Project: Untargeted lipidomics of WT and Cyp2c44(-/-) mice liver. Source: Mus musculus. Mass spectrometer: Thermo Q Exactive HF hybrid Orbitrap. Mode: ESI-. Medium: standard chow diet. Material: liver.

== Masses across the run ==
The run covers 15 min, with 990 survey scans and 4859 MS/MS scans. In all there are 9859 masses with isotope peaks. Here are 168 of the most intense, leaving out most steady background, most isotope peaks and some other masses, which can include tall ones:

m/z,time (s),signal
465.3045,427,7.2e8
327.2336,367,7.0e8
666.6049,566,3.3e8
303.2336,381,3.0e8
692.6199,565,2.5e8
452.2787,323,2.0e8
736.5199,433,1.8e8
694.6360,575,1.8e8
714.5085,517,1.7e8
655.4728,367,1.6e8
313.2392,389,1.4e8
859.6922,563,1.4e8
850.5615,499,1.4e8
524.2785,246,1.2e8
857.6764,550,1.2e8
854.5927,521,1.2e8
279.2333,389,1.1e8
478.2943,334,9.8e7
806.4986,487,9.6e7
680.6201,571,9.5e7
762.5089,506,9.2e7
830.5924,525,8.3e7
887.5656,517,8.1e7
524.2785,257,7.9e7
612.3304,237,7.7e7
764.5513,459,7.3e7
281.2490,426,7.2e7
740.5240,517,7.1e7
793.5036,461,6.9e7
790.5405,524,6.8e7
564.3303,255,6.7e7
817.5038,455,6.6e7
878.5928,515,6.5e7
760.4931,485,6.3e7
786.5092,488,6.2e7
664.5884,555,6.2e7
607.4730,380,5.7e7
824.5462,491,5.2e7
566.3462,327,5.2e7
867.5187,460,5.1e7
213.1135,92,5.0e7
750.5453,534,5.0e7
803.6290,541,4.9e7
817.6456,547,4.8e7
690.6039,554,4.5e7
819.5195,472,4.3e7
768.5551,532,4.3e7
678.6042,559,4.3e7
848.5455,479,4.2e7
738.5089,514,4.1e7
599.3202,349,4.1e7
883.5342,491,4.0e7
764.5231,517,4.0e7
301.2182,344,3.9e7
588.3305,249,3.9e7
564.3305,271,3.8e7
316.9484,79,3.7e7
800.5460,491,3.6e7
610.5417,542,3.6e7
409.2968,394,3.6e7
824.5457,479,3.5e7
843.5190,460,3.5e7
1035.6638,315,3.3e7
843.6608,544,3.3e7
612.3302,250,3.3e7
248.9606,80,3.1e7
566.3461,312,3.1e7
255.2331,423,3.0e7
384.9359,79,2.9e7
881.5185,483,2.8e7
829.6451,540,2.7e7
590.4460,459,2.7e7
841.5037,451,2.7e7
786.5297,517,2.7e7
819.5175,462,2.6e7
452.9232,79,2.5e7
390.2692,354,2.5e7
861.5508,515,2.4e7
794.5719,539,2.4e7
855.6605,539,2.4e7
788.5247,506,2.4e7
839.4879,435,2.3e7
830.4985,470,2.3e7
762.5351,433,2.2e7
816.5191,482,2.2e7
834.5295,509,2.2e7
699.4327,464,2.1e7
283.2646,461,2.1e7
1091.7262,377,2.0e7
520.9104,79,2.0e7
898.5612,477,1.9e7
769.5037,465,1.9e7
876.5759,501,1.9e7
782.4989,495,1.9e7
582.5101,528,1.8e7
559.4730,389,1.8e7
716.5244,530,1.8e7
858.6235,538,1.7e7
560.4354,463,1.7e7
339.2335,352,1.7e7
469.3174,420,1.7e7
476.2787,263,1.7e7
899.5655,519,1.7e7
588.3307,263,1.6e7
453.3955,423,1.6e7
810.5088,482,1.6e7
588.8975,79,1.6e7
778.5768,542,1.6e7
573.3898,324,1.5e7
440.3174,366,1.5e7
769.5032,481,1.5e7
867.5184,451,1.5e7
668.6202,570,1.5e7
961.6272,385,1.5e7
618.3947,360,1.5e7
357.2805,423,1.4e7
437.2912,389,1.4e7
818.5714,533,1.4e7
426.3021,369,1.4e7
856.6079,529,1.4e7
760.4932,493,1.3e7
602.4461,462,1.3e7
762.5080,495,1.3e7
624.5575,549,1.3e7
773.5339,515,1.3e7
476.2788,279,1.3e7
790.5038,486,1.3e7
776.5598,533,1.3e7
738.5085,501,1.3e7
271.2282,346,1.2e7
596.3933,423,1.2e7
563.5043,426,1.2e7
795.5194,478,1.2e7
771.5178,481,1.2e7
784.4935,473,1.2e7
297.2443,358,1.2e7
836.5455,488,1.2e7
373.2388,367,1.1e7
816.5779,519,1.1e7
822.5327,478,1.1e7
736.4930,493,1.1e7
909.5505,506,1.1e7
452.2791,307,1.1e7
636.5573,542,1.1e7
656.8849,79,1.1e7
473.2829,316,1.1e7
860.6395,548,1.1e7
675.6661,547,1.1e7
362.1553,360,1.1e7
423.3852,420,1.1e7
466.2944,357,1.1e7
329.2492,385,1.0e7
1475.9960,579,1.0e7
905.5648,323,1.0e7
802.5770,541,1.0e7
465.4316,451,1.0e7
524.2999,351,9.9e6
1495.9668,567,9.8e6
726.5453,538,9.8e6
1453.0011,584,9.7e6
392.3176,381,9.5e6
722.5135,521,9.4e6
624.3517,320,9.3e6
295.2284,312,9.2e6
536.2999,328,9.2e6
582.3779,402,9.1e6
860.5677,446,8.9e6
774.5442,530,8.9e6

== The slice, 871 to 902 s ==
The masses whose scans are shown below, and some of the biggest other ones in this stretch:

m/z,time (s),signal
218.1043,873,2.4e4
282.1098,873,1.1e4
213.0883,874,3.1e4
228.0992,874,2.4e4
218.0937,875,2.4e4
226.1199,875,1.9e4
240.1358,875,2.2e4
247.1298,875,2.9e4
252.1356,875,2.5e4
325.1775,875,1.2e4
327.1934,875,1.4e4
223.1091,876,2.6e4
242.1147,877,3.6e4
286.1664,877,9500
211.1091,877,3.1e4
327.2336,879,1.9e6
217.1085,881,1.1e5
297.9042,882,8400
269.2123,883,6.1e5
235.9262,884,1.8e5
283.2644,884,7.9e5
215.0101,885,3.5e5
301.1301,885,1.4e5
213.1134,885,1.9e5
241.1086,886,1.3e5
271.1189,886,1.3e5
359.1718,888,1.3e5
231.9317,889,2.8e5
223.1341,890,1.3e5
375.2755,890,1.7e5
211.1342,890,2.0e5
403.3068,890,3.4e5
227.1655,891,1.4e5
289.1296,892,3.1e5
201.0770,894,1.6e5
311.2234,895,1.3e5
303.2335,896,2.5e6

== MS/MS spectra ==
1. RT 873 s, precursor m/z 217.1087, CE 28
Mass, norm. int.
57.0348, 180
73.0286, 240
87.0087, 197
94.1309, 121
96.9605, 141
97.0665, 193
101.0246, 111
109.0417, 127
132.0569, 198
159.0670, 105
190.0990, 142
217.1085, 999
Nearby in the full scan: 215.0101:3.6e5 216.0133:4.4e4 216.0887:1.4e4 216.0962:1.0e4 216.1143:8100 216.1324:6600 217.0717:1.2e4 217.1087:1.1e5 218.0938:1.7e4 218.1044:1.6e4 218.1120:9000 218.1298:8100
The ion is C10H17O5-. This scan alone may not settle the call.

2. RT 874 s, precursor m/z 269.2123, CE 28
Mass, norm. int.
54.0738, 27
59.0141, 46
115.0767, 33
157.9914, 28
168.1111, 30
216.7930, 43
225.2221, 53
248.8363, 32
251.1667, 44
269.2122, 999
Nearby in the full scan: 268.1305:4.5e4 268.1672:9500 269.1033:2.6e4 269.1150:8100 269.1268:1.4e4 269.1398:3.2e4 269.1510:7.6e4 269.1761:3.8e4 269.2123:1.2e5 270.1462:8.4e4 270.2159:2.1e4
Best ion formula, uncertain: C16H29O3-. The spectrum may be mixed.

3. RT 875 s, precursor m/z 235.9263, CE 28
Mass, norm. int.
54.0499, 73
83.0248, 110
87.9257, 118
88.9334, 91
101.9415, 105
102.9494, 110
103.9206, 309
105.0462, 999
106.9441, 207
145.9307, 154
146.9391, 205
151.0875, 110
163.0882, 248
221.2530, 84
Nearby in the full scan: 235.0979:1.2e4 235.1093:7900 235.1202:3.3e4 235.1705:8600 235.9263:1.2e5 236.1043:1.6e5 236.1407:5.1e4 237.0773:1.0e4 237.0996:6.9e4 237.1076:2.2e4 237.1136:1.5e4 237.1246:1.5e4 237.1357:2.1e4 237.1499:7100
Likely inorganic or metal-containing ion. The spectrum may be mixed.

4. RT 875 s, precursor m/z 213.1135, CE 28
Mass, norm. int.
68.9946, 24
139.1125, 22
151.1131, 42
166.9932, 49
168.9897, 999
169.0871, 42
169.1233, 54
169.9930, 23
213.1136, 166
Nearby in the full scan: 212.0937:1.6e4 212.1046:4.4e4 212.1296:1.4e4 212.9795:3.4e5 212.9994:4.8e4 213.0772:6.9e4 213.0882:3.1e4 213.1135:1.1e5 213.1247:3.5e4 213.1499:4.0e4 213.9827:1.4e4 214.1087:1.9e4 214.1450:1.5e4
Best ion formula, uncertain: C11H17O4-. This ion alone may not settle the call. Much of the strong signal is not assigned to this ion. The spectrum may be mixed.

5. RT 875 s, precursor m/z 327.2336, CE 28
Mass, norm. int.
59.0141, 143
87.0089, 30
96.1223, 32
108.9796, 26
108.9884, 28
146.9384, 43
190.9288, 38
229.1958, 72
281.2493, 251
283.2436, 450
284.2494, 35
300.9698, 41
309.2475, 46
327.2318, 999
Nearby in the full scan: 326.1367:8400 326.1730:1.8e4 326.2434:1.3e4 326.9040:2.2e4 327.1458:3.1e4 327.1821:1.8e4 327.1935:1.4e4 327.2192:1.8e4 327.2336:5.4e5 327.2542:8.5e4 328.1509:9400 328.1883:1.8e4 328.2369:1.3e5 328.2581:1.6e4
Ion C22H31O2-, likely [M-H]- of C22H32O2; structure open. Likely class: Fatty Acyls.

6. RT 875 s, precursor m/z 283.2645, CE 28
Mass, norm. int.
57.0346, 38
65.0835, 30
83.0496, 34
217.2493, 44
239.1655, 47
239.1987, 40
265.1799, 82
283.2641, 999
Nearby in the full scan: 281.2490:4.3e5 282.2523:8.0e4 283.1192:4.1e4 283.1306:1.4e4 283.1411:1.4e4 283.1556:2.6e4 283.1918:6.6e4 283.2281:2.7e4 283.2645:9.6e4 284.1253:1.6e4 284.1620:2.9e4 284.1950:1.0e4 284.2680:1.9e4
Best ion formula, uncertain: C18H35O2-. The spectrum may be mixed.

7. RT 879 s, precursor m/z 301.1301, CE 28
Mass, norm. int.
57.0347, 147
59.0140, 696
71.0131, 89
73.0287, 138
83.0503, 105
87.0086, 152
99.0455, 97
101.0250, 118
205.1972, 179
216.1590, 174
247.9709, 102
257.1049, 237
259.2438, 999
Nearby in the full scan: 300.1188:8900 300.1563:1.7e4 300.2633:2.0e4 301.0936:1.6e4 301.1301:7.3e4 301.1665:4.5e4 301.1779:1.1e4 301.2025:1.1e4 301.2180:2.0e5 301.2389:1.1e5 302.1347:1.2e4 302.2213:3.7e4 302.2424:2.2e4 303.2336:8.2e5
Best ion formula, uncertain: C14H21O7-. This ion alone may not settle the call. The spectrum may be mixed.

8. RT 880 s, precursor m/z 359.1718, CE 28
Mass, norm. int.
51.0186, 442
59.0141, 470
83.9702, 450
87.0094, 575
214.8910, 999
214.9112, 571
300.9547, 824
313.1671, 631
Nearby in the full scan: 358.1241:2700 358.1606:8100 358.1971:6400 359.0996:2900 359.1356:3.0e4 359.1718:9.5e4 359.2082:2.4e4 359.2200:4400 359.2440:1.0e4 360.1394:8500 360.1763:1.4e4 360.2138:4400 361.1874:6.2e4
Best ion formula, uncertain: C17H27O8-. Much of the strong signal is not assigned to this ion.

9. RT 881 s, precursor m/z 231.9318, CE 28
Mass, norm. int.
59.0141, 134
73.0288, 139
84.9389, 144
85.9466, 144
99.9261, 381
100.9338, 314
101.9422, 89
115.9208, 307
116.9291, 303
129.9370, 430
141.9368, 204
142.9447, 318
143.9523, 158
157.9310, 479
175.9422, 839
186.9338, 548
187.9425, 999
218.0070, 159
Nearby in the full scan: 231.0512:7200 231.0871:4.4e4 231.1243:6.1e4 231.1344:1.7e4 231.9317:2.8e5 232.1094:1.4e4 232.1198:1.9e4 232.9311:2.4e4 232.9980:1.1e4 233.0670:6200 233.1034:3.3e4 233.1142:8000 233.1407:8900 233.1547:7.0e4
Likely inorganic or metal-containing ion.

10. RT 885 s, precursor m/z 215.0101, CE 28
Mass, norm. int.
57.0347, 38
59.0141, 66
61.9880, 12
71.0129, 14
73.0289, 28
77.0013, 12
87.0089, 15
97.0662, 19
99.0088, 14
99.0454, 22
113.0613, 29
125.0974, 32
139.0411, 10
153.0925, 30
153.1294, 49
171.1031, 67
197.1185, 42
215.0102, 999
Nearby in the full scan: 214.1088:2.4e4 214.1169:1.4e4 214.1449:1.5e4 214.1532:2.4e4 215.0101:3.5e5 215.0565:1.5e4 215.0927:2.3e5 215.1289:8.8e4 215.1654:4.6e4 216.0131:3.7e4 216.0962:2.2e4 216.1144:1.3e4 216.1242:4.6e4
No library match. No confident formula. Fragments with one fitting formula: 99.0454 C5H7O2-, 99.0088 C4H3O3-, 87.0089 C3H3O3-, 59.0141 C2H3O2-, 57.0347 C3H5O-. The spectrum may be mixed.

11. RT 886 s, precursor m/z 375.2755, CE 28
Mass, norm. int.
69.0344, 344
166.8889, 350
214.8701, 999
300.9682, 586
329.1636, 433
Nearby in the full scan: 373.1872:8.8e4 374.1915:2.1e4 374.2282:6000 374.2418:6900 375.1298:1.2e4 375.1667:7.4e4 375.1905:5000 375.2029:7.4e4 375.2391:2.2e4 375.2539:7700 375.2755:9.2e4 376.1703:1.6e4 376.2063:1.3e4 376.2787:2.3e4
Best ion formula, uncertain: C20H39O6-. Much of the strong signal is not assigned to this ion. The spectrum may be mixed.

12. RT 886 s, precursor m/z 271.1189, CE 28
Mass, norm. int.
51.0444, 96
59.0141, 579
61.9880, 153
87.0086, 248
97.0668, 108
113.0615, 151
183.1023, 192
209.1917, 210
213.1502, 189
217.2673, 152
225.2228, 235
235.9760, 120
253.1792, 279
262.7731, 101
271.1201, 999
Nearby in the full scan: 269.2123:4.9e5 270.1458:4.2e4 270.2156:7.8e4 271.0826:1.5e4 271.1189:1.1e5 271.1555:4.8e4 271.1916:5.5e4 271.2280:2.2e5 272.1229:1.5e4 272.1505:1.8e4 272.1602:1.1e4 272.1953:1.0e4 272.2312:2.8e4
The ion is C13H19O6-. The spectrum may be mixed.

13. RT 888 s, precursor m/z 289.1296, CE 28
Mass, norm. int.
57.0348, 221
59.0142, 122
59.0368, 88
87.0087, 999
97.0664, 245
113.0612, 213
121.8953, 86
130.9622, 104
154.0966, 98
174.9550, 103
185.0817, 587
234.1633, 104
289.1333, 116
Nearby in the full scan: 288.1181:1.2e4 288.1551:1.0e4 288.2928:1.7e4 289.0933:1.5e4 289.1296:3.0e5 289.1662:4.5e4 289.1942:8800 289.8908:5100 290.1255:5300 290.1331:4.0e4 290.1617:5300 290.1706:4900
The ion is C13H21O7-.

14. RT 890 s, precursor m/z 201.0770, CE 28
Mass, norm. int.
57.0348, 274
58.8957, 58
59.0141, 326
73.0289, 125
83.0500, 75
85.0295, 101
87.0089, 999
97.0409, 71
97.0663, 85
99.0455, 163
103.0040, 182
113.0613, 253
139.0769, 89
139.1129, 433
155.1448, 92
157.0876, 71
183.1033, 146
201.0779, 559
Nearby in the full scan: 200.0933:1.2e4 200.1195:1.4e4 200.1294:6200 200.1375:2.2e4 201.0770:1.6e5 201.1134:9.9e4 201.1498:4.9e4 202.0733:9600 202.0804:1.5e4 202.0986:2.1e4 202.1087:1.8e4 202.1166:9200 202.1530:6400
Best ion formula, uncertain: C9H13O5-. The spectrum may be mixed.

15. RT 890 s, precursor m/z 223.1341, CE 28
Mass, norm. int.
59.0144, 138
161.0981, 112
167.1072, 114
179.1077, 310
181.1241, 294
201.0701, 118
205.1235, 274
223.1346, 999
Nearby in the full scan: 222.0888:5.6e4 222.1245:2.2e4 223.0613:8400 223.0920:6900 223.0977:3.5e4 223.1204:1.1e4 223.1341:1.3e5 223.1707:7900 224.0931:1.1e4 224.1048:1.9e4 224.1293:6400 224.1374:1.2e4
The ion is C13H19O3-.

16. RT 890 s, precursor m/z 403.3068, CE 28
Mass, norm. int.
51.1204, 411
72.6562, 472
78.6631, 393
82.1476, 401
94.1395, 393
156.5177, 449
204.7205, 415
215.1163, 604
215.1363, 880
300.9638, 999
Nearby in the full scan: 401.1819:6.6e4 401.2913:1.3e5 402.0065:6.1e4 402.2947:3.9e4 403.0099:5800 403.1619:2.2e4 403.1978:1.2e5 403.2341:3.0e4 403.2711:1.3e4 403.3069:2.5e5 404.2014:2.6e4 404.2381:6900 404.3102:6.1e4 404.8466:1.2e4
Best ion formula, uncertain: C22H43O6-. Much of the strong signal is not assigned to this ion.

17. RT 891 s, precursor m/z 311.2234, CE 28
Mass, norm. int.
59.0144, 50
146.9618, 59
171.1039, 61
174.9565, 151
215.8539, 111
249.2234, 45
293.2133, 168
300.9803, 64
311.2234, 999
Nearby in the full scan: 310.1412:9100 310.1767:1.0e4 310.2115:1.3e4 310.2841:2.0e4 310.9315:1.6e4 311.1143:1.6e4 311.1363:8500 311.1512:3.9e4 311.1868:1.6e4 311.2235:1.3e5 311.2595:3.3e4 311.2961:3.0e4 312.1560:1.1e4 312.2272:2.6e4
The ion is C18H31O4-. The spectrum may be mixed.

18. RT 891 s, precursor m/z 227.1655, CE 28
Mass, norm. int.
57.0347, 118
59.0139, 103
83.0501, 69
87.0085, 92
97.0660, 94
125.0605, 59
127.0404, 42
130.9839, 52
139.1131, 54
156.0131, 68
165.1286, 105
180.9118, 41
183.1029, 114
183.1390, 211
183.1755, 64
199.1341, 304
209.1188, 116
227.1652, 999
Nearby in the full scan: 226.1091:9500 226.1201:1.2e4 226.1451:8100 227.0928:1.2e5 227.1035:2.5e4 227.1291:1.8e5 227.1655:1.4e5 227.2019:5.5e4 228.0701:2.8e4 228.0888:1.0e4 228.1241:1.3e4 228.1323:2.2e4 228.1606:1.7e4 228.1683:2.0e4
Best ion formula, uncertain: C13H23O3-. The spectrum may be mixed.

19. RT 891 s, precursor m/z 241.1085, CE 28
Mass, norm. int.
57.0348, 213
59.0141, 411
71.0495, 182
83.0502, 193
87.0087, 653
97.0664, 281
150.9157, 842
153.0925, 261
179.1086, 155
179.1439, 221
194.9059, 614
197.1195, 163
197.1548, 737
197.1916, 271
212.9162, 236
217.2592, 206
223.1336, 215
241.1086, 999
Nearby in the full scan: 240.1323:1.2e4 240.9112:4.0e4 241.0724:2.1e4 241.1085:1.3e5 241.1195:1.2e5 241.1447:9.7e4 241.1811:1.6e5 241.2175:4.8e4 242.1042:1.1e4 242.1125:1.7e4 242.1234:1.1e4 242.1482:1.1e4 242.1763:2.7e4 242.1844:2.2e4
Best ion formula, uncertain: C12H17O5-. The spectrum may be mixed.

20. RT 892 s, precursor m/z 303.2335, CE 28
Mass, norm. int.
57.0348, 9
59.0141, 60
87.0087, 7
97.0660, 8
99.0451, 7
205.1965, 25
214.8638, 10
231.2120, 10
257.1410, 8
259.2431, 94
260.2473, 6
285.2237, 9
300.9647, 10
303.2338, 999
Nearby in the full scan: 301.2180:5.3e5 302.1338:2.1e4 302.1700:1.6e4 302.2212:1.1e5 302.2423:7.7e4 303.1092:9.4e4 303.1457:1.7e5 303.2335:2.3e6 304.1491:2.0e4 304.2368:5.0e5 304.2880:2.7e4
Ion C20H31O2-, likely [M-H]- of C20H32O2; structure open. Likely class: Fatty Acyls.

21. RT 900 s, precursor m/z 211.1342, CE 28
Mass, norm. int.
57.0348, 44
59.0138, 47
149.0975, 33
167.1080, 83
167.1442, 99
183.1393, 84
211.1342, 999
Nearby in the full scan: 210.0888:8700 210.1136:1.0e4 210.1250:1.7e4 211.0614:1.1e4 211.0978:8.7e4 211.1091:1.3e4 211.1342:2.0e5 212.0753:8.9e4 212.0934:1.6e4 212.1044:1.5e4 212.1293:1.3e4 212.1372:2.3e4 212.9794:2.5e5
Ion C12H19O3-, likely [M-H]- of C12H20O3; structure open.

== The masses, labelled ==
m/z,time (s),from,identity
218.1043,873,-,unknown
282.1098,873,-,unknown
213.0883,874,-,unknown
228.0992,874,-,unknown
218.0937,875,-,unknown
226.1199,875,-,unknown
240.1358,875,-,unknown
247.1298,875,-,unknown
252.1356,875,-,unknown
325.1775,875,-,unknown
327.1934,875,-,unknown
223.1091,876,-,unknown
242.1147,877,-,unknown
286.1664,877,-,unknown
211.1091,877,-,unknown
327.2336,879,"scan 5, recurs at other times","probably C22H32O2 [M-H]- (perhaps background, or a peak's tail)"
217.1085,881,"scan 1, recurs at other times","probably C10H17O5- (perhaps background, or a peak's tail)"
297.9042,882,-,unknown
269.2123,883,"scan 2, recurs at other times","tentatively C16H29O3- (the spectrum may be mixed) (perhaps background, or a peak's tail)"
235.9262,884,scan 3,probably an inorganic or metal-containing ion
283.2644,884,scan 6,tentatively C18H35O2- (the spectrum may be mixed)
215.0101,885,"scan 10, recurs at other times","unknown (perhaps background, or a peak's tail)"
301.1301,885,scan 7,tentatively C14H21O7- (the spectrum may be mixed)
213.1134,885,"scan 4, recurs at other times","tentatively C11H17O4- (the spectrum may be mixed) (perhaps background, or a peak's tail)"
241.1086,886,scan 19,tentatively C12H17O5- (the spectrum may be mixed)
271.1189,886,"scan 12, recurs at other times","probably C13H19O6- (the spectrum may be mixed) (perhaps background, or a peak's tail)"
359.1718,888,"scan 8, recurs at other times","tentatively C17H27O8- (the spectrum may be mixed) (perhaps background, or a peak's tail)"
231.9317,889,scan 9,probably an inorganic or metal-containing ion
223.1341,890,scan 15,C13H19O3-
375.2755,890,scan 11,tentatively C20H39O6- (the spectrum may be mixed)
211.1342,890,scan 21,probably C12H20O3 [M-H]-
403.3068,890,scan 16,tentatively C22H43O6- (the spectrum may be mixed)
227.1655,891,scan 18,tentatively C13H23O3- (the spectrum may be mixed)
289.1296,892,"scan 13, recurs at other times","C13H21O7- (perhaps background, or a peak's tail)"
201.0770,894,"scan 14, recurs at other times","tentatively C9H13O5- (the spectrum may be mixed) (perhaps background, or a peak's tail)"
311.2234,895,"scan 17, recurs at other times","probably C18H31O4- (the spectrum may be mixed) (perhaps background, or a peak's tail)"
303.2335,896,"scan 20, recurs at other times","probably C20H32O2 [M-H]- (perhaps background, or a peak's tail)"